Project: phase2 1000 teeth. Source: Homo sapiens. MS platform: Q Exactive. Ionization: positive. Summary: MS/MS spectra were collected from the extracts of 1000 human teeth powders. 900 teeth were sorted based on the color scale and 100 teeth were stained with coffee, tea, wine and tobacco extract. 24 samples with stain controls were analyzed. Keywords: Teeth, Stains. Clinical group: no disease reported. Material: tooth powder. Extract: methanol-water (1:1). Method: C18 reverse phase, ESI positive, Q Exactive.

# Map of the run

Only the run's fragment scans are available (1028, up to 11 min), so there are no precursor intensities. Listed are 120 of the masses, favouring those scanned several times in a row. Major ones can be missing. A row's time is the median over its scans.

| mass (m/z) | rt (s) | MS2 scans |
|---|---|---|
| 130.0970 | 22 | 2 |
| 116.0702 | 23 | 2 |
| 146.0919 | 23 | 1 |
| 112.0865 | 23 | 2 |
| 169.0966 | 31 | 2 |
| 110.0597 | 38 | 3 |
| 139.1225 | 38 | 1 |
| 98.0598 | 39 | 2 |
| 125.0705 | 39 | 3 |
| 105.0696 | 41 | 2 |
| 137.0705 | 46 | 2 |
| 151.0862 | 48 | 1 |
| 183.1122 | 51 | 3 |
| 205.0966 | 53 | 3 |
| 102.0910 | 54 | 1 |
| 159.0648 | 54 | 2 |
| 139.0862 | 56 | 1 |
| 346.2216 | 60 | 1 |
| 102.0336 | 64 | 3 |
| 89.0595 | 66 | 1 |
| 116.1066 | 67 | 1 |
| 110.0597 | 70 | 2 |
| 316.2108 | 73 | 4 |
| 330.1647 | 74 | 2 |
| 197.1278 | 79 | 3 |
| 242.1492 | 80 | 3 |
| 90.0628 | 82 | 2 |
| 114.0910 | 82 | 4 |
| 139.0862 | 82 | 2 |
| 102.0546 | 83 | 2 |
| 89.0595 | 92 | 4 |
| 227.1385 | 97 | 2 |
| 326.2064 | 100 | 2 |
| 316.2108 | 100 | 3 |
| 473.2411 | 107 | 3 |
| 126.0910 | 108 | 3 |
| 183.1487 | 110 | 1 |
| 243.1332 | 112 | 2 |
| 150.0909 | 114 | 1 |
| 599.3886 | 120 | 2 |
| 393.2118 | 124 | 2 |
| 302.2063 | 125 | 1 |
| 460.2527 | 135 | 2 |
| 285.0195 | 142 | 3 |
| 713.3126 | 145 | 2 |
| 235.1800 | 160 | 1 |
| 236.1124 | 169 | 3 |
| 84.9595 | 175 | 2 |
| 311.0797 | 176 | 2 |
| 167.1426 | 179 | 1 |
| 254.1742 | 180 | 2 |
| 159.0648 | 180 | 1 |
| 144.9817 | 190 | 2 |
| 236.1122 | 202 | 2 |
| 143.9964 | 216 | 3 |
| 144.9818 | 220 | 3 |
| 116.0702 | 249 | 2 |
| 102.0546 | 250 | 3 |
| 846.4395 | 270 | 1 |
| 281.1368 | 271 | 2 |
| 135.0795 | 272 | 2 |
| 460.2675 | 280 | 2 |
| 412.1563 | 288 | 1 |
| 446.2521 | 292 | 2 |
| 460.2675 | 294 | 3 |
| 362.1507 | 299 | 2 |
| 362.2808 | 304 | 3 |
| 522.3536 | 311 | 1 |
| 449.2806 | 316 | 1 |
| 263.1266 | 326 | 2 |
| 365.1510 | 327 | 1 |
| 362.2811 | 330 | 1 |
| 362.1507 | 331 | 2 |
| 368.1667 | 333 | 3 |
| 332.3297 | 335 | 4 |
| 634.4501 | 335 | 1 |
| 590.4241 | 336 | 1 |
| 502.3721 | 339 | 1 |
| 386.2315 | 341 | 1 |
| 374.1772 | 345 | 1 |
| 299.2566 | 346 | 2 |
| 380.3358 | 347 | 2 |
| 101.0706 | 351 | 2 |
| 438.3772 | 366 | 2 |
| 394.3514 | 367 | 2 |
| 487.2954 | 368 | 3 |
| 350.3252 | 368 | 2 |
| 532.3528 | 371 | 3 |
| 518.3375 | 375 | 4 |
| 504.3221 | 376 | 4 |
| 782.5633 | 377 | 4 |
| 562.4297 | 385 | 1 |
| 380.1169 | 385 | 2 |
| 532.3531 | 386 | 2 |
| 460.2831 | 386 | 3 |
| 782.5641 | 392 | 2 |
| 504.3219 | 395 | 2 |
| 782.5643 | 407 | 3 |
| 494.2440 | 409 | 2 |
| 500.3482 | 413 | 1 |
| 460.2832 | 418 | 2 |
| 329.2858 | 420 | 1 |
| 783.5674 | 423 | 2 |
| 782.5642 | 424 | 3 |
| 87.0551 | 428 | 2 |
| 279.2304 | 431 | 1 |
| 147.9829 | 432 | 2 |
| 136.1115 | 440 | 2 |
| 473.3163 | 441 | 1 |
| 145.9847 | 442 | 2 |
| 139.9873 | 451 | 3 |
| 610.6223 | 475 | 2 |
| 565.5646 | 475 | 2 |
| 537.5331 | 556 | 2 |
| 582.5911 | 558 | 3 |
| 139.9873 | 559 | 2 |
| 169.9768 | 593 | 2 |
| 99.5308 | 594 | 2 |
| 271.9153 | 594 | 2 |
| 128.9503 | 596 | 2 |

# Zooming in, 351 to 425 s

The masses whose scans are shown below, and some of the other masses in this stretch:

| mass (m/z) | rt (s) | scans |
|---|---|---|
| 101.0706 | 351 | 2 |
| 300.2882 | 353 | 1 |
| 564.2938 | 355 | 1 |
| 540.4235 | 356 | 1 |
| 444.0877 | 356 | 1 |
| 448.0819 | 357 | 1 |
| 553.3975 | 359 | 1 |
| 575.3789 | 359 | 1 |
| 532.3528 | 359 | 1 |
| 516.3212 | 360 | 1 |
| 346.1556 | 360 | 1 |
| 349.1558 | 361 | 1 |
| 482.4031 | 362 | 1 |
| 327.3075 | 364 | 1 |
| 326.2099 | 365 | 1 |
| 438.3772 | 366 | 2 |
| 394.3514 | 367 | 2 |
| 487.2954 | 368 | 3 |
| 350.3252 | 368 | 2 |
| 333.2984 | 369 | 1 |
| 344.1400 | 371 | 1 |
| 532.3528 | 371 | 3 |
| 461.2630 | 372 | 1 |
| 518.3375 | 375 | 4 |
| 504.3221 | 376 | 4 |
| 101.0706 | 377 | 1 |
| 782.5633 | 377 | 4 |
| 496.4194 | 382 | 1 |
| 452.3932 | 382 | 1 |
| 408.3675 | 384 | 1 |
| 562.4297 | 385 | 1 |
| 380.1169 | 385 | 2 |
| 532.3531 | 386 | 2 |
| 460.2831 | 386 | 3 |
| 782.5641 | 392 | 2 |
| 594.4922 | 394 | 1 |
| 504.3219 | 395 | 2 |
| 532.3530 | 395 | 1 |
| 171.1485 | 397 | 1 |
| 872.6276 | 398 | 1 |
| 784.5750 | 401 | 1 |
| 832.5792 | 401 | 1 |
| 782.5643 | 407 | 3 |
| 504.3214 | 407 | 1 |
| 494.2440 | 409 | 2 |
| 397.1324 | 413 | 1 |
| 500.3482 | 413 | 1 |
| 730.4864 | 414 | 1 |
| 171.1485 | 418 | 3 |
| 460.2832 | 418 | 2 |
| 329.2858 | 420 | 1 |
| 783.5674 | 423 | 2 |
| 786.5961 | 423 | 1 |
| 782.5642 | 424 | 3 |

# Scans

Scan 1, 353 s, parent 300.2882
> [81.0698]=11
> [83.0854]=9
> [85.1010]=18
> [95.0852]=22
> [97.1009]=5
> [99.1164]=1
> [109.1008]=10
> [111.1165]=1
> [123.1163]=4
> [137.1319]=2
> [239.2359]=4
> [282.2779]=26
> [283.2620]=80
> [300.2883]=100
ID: Likely Palmitoylethanolamide, CCCCCCCCCCCCCCCC(=O)NCCO or a close isomer (C18H37NO2, [M+H]+). Likely class: Organonitrogen compounds.
Fragment ions: 81.0698: C6H9+ | 83.0854: C6H11+ | 85.1010: C6H13+ | 95.0852: C7H11+ | 97.1009: C7H13+ | 109.1008: C8H13+ | 123.1163: C9H15+ | 239.2359: C16H31O+ | 282.2779: C18H36NO+ | 283.2620: C18H35O2+ | 300.2883: C18H38NO2+ (precursor)

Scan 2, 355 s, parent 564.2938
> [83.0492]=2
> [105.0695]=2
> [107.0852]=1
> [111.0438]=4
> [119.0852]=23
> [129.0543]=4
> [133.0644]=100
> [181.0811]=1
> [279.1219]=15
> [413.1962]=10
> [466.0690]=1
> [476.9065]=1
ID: Best ion formula, uncertain: C33H42NO7+.
Fragment ions: 119.0852: C9H11+ | 133.0644: C9H9O+ | 279.1219: C15H19O5+ | 413.1962: C24H29O6+

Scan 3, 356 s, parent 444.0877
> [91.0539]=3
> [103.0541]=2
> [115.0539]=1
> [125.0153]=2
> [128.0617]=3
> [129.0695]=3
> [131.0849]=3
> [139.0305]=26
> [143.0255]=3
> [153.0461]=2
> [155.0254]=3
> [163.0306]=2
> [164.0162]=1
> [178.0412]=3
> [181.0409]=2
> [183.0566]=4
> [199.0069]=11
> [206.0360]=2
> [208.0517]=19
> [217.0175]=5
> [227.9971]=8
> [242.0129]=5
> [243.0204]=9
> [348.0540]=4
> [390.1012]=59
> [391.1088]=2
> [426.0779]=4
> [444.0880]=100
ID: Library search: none. No confident formula. By mass alone: 131.0849 C10H11+, 129.0695 C10H9+, 91.0539 C7H7+.

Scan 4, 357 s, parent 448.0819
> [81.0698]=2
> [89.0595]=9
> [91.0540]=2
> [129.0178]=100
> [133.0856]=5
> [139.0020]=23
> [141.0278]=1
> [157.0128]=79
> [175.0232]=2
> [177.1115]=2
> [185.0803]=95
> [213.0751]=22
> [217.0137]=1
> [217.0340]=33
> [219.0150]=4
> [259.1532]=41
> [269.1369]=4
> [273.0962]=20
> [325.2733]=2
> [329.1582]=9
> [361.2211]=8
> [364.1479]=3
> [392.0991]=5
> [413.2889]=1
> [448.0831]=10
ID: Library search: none. Formula candidates: C18H23ClNO8S+ 0.08. By mass alone: 157.0128 C6H5O5+, 133.0856 C6H13O3+, 89.0595 C4H9O2+.

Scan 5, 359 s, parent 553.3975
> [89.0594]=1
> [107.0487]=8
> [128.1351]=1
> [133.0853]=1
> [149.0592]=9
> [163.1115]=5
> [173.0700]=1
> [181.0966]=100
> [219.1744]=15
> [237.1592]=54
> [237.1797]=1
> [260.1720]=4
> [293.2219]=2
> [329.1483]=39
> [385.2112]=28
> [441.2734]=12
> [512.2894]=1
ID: Antioxidant 1024, C34H52N2O4, [M+H]+, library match (level 2). SMILES CC(C)(C)c1cc(CCC(=O)NNC(=O)CCc2cc(C(C)(C)C)c(O)c(C(C)(C)C)c2)cc(C(C)(C)C)c1O.
Fragment ions: 149.0592: C9H9O2+ | 163.1115: C11H15O+ | 181.0966: C9H13N2O2+ | 219.1744: C15H23O+ (*Cc1cc(C(C)(C)C)c(O)c(C(C)(C)C)c1) | 237.1592: C13H21N2O2+ | 293.2219: C17H29N2O2+ (*NNC(=O)CCc1cc(C(C)(C)C)c(O)c(C(C)(C)C)c1) | 329.1483: C18H21N2O4+ | 385.2112: C22H29N2O4+ | 441.2734: C26H37N2O4+

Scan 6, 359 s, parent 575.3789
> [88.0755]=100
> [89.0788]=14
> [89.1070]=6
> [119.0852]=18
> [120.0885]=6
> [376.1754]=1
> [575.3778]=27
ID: Elutes with scan 5, and the two masses fit one molecule, C34H52N2O4, as [M+H]+ there and [M+Na]+ here. Likely Antioxidant 1024, CC(C)(C)c1cc(CCC(=O)NNC(=O)CCc2cc(C(C)(C)C)c(O)c(C(C)(C)C)c2)cc(C(C)(C)C)c1O (C34H52N2O4, [M+Na]+). Likely class: Benzene and substituted derivatives. This ion alone may not settle the call.
Fragment ions: 88.0755: C4H10NO+ | 89.1070: C4H13N2+ | 119.0852: C9H11+ | 575.3778: C34H52N2NaO4+ (precursor)

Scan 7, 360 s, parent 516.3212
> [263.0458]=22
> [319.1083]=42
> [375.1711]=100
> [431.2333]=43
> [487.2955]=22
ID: Best ion formula, uncertain: C32H42N3O3+. This scan alone may not settle the call.

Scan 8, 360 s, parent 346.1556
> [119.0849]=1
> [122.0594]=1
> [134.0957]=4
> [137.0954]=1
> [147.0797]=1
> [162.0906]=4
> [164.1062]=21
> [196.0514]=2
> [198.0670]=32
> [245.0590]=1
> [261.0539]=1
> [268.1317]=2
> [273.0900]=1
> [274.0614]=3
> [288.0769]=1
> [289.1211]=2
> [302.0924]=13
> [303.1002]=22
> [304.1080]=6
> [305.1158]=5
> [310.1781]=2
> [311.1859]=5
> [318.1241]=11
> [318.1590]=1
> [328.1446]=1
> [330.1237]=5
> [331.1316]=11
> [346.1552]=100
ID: C20H25ClNO2+; most likely C20H24ClNO2 as [M+H]+. No structure assigned.
Fragment ions: 134.0957: C9H12N+ | 147.0797: C10H11O+ | 162.0906: C10H12NO+ | 164.1062: C10H14NO+ | 196.0514: C10H11ClNO+ | 198.0670: C10H13ClNO+ | 268.1317: C17H18NO2+ | 274.0614: C15H13ClNO2+ | 288.0769: C16H15ClNO2+ | 302.0924: C17H17ClNO2+ | 303.1002: C17H18ClNO2+• | 304.1080: C17H19ClNO2+ | 305.1158: C17H20ClNO2+• | 310.1781: C20H24NO2+ | 311.1859: C20H25NO2+• | 318.1241: C18H21ClNO2+ | 330.1237: C19H21ClNO2+ | 331.1316: C19H22ClNO2+• | 346.1552: C20H25ClNO2+ (precursor)
Possible structures for C20H24ClNO2 [M+H]+ (probability): CC1=CC(=O)C(C(C)C)=CC1=Nc1cc(C(C)C)c(O)c(Cl)c1C (in silico): 0.11 | other: 0.89

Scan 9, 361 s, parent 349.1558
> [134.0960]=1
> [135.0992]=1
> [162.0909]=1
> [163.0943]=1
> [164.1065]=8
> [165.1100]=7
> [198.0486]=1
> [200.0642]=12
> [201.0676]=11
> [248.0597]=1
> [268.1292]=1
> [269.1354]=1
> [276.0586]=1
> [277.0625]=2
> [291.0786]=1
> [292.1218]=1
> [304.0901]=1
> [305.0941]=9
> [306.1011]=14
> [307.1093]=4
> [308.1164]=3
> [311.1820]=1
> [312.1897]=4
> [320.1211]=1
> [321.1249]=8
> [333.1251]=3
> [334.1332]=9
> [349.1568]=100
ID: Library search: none. No confident formula. Mass differences fit C2H4 to 321.1249, C3H6 to 307.1093. By mass alone: 164.1065 C10H14NO+, 134.0960 C9H12N+.

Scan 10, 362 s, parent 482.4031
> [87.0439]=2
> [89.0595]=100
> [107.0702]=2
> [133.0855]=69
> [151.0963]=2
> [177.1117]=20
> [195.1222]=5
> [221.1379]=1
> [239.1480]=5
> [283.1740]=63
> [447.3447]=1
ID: C25H56NO7+; most likely C25H52O7 as [M+NH4]+. No structure assigned. Likely class: Organooxygen compounds.
Fragment ions: 195.1222: C8H19O5+ | 239.1480: C10H23O6+ | 283.1740: C12H27O7+
Possible structures for C25H52O7 [M+NH4]+ (probability): CCCCCCCCCCCCCOCCOCCOCCOCCOCCOCCO: 0.27 | CCCCCCCCCCCC(C)OCCOCCOCCOCCOCCOCCO (in silico): 0.08 | other: 0.65

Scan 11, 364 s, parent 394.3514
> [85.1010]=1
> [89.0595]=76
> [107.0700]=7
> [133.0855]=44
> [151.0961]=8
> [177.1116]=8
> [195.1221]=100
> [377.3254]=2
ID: C21H48NO5+; most likely C21H44O5 as [M+NH4]+. No structure assigned. Likely class: Organooxygen compounds.
Fragment ions: 107.0700: C4H11O3+ | 151.0961: C6H15O4+ | 195.1221: C8H19O5+
Possible structures for C21H44O5 [M+NH4]+ (probability): 2-[2-[2-(2-tridecoxyethoxy)ethoxy]ethoxy]ethanol, CCCCCCCCCCCCCOCCOCCOCCOCCO: 0.13 | 2-[2-[2-(2-tridecan-7-yloxyethoxy)ethoxy]ethoxy]ethanol, CCCCCCC(CCCCCC)OCCOCCOCCOCCO: 0.06 | CCCCCCCCCCCC(C)OCCOCCOCCOCCO (in silico): 0.04 | other: 0.77

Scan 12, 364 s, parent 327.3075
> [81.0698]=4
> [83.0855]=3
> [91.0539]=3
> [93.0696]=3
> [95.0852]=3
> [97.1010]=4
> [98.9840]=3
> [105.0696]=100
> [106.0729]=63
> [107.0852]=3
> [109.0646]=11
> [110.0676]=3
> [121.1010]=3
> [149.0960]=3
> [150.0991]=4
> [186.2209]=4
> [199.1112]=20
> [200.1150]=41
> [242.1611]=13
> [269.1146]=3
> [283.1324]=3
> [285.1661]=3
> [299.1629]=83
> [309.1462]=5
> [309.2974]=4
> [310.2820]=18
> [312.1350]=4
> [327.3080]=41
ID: Ion formula C20H40NO2+; adduct and structure open. The selected precursor is its M+1 isotope peak.

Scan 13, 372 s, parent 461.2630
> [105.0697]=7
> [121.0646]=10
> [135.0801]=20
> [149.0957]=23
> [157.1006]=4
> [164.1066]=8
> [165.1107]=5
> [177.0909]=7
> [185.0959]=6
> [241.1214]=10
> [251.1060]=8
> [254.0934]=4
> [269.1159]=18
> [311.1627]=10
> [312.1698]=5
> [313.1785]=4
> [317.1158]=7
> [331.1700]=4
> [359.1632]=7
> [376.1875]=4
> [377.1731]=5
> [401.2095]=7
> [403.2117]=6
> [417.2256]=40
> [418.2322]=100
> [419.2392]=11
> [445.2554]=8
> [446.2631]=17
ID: Best ion formula, uncertain: C25H37N2O6+.
Fragment ions: 105.0697: C8H9+ | 121.0646: C8H9O+ | 135.0801: C9H11O+ | 149.0957: C10H13O+ | 164.1066: C10H14NO+ | 177.0909: C11H13O2+ | 185.0959: C13H13O+ | 241.1214: C16H17O2+ | 251.1060: C17H15O2+ | 269.1159: C17H17O3+ | 311.1627: C20H23O3+ | 313.1785: C20H25O3+ | 403.2117: C23H31O6+ | 417.2256: C24H33O6+ | 418.2322: C24H34O6+•

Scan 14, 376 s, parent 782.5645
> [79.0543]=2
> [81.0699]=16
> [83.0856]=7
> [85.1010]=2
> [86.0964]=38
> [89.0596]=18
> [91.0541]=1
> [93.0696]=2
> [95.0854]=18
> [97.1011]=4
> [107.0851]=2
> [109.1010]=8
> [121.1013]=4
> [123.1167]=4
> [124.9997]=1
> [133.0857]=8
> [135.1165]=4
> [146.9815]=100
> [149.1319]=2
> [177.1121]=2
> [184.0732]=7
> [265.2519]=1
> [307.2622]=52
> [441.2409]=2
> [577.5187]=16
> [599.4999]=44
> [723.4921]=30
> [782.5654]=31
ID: Best ion formula, uncertain: C42H82NNaO8P+. Likely class: Glycerophospholipids.
Fragment ions: 81.0699: C6H9+ | 83.0856: C6H11+ | 86.0964: C5H12N+ | 95.0854: C7H11+ | 97.1011: C7H13+ | 109.1010: C8H13+ | 123.1167: C9H15+ | 146.9815: C2H5NaO4P+ | 307.2622: C20H35O2+ | 577.5187: C37H69O4+ | 723.4921: C39H73NaO8P+ | 782.5654: C42H82NNaO8P+ (precursor)

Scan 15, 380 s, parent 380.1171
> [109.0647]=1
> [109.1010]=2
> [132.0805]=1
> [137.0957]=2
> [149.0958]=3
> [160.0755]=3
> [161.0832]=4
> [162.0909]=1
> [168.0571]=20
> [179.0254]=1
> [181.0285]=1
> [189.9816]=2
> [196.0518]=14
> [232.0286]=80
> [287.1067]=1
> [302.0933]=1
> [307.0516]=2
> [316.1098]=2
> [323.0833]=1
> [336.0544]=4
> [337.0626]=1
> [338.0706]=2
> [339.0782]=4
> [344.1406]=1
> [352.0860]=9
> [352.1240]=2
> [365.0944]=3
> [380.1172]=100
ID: Precursor ion composition C14H22NO11+; no structure assigned.
Fragment ions: 149.0958: C10H13O+ | 168.0571: C12H8O+• | 196.0518: C13H8O2+• | 232.0286: C4H10NO10+ | 336.0544: C11H14NO11+ | 352.0860: C12H18NO11+ | 380.1172: C14H22NO11+ (precursor)

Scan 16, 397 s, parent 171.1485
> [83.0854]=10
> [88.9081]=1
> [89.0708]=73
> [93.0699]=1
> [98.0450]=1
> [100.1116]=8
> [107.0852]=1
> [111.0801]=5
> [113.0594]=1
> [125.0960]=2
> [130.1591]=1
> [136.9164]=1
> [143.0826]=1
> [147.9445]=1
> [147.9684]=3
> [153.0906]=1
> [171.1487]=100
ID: C9H19N2O+; most likely C9H18N2O as [M+H]+. No structure assigned.
Fragment ions: 83.0854: C6H11+ | 89.0708: C3H9N2O+ | 100.1116: C6H14N+ | 111.0801: C7H11O+ | 171.1487: C9H19N2O+ (precursor)
Possible structures for C9H18N2O [M+H]+ (probability): 1-Cyclohexyl-3-ethylurea, CCNC(=O)NC1CCCCC1: 0.23 | 2-amino-N-cyclohexylpropanamide, CC(N)C(=O)NC1CCCCC1: 0.07 | other: 0.70

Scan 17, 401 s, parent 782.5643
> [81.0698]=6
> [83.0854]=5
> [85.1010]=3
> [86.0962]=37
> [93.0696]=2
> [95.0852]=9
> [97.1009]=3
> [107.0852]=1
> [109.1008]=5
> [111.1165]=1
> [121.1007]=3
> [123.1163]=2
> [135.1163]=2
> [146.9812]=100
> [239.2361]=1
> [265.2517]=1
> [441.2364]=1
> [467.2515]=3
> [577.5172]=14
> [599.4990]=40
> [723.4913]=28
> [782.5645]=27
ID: [M+Na]+ of PC 34:1, C42H82NO8P.
Fragment ions: 81.0698: C6H9+ | 83.0854: C6H11+ | 86.0962: C5H12N+ | 95.0852: C7H11+ | 109.1008: C8H13+ | 146.9812: C2H5NaO4P+ | 599.4990: C37H68NaO4+ | 723.4913: C39H73NaO8P+ | 782.5645: C42H82NNaO8P+ (precursor)

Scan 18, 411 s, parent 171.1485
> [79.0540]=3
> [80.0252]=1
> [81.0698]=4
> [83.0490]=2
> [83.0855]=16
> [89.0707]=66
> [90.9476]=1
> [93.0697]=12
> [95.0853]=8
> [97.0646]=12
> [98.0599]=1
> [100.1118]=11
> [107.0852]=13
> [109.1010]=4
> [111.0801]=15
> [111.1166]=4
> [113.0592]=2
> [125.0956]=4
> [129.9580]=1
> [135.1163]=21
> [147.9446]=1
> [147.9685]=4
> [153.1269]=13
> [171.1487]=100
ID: C9H19N2O+; most likely C9H18N2O as [M+H]+. No structure assigned.
Fragment ions: 79.0540: C6H7+ | 81.0698: C6H9+ | 83.0855: C6H11+ | 89.0707: C3H9N2O+ | 93.0697: C7H9+ | 95.0853: C7H11+ | 97.0646: C6H9O+ | 100.1118: C6H14N+ | 107.0852: C8H11+ | 109.1010: C8H13+ | 111.0801: C7H11O+ | 111.1166: C8H15+ | 125.0956: C8H13O+ | 171.1487: C9H19N2O+ (precursor)
Possible structures for C9H18N2O [M+H]+ (probability): 1-Cyclohexyl-3-ethylurea, CCNC(=O)NC1CCCCC1: 0.09 | 2-amino-N-cyclohexylpropanamide, CC(N)C(=O)NC1CCCCC1: 0.07 | other: 0.84

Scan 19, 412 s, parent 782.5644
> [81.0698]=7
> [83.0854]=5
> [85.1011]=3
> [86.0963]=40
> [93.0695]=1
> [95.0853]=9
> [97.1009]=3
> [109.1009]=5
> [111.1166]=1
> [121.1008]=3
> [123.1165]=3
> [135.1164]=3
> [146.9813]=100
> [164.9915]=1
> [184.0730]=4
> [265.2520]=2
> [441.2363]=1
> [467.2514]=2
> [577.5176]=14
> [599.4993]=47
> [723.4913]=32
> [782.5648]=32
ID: [M+Na]+ of PC 34:1, C42H82NO8P.
Fragment ions: 81.0698: C6H9+ | 83.0854: C6H11+ | 86.0963: C5H12N+ | 95.0853: C7H11+ | 109.1009: C8H13+ | 146.9813: C2H5NaO4P+ | 577.5176: C37H69O4+ | 723.4913: C39H73NaO8P+ | 782.5648: C42H82NNaO8P+ (precursor)

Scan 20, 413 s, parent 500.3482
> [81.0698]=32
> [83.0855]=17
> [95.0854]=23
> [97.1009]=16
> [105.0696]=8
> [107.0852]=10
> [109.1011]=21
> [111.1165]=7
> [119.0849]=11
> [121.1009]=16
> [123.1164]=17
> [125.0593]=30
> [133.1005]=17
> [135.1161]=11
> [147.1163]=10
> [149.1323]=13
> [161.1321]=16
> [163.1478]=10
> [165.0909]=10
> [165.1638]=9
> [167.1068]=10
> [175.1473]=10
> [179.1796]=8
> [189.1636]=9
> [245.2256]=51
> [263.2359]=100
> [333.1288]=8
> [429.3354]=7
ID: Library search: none. Formula candidates: C27H51NO5P+ 0.32. By mass alone: 167.1068 C10H15O2+, 165.1638 C12H21+, 165.0909 C10H13O2+, 163.1478 C12H19+, 161.1321 C12H17+, 149.1323 C11H17+, 147.1163 C11H15+, 135.1161 C10H15+, 133.1005 C10H13+, 125.0593 C7H9O2+, 123.1164 C9H15+, 121.1009 C9H13+, 119.0849 C9H11+, 111.1165 C8H15+, 109.1011 C8H13+, 107.0852 C8H11+, 105.0696 C8H9+, 97.1009 C7H13+, 95.0854 C7H11+, 83.0855 C6H11+, 81.0698 C6H9+.

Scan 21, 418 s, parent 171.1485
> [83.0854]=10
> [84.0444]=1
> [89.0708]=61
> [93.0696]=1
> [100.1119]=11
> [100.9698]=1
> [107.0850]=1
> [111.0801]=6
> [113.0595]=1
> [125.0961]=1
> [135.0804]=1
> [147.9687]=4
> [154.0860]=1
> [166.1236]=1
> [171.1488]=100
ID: C9H19N2O+; most likely C9H18N2O as [M+H]+. No structure assigned.
Fragment ions: 83.0854: C6H11+ | 89.0708: C3H9N2O+ | 100.1119: C6H14N+ | 111.0801: C7H11O+ | 171.1488: C9H19N2O+ (precursor)
Possible structures for C9H18N2O [M+H]+ (probability): 1-Cyclohexyl-3-ethylurea, CCNC(=O)NC1CCCCC1: 0.23 | 2-amino-N-cyclohexylpropanamide, CC(N)C(=O)NC1CCCCC1: 0.07 | other: 0.70

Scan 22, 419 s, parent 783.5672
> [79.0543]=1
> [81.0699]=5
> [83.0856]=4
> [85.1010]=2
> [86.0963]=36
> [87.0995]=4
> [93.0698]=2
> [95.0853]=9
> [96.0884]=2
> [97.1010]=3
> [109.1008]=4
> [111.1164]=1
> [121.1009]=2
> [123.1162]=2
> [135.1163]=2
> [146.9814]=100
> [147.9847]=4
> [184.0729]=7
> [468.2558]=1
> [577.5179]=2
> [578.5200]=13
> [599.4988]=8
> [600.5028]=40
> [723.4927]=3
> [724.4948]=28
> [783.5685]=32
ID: Probably PC 34:1, C42H82NO8P, as [M+Na]+. The selected precursor is its M+1 isotope peak.

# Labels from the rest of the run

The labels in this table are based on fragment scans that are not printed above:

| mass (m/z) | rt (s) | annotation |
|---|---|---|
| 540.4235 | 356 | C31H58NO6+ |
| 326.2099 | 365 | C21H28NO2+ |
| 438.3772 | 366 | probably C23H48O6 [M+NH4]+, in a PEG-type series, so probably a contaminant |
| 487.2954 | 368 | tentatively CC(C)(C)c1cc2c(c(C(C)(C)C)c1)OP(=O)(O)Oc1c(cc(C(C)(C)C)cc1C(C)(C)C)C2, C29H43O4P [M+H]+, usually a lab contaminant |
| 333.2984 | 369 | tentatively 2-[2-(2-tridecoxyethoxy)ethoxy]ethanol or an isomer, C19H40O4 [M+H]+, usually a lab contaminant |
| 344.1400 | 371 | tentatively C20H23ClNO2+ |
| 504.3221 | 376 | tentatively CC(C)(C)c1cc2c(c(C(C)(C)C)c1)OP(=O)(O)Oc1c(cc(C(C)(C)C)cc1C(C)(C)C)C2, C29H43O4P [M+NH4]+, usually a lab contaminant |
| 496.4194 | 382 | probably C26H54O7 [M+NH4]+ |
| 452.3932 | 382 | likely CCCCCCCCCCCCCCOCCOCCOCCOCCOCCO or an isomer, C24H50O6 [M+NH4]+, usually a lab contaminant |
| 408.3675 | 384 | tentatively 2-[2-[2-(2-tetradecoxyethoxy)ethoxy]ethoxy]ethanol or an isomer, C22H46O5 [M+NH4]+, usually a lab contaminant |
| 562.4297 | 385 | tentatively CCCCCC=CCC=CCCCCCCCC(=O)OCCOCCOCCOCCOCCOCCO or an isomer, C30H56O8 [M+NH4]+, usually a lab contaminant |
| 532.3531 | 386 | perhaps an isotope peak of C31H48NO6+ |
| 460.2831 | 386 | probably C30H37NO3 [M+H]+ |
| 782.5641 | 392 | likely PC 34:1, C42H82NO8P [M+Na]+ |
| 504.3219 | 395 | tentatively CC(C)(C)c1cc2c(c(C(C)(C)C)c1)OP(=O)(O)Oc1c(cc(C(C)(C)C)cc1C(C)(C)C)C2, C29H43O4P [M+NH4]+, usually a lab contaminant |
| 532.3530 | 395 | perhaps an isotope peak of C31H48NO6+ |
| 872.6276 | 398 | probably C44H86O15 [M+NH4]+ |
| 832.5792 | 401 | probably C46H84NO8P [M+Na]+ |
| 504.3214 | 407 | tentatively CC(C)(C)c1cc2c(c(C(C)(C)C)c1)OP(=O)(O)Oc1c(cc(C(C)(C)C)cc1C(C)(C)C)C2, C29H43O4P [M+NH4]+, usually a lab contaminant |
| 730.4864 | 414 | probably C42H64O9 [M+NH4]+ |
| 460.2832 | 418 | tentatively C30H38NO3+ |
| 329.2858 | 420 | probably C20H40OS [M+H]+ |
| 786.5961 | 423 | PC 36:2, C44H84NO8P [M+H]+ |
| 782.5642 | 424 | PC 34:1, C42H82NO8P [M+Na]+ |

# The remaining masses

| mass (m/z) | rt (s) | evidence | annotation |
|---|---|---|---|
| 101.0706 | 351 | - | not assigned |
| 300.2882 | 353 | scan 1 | likely Palmitoylethanolamide or an isomer, C18H37NO2 [M+H]+ |
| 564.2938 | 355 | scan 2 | tentatively C33H42NO7+ |
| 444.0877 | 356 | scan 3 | not assigned |
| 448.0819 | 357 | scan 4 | not assigned |
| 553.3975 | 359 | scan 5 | putatively Antioxidant 1024, C34H52N2O4 [M+H]+, usually a lab contaminant |
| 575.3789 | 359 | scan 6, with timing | probably [M+Na]+ of the molecule that gives 553.3975 (putatively Antioxidant 1024), usually a lab contaminant |
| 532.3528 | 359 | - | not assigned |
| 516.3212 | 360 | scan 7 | tentatively C32H42N3O3+ |
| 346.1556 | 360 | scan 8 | probably C20H24ClNO2 [M+H]+ |
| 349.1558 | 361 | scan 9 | not assigned |
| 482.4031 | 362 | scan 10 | probably C25H52O7 [M+NH4]+, in a PEG-type series, so probably a contaminant |
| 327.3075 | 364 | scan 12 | perhaps an isotope peak of C20H40NO2+ |
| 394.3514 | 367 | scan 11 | probably C21H44O5 [M+NH4]+, in a PEG-type series, so probably a contaminant |
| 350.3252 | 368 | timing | probably [M+NH4]+ of the molecule that gives 333.2984 (tentatively 2-[2-(2-tridecoxyethoxy)ethoxy]ethanol or an isomer), usually a lab contaminant |
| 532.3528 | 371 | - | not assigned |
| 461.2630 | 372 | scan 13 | tentatively C25H37N2O6+ |
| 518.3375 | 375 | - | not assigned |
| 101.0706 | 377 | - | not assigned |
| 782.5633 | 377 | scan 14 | tentatively C42H82NNaO8P+ |
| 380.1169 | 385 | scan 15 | C14H22NO11+ |
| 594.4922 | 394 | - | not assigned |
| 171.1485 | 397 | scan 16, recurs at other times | probably C9H18N2O [M+H]+ (perhaps background, or a peak's tail) |
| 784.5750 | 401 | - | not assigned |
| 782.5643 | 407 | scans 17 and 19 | PC 34:1, C42H82NO8P [M+Na]+ |
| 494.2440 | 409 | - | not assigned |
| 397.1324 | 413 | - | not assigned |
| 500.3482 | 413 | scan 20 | not assigned |
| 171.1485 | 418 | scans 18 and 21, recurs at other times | probably C9H18N2O [M+H]+ (perhaps background, or a peak's tail) |
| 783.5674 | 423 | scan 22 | perhaps an isotope peak of C42H82NNaO8P+ |

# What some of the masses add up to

- At 359 s, 2 masses probably come from one molecule, putatively Antioxidant 1024 (C34H52N2O4), usually a lab contaminant: 553.3975 [M+H]+ and 575.3789 [M+Na]+.
- At 369 s, 2 masses probably come from one molecule, tentatively 2-[2-(2-tridecoxyethoxy)ethoxy]ethanol or an isomer (C19H40O4), usually a lab contaminant: 333.2984 [M+H]+ and 350.3252 [M+NH4]+.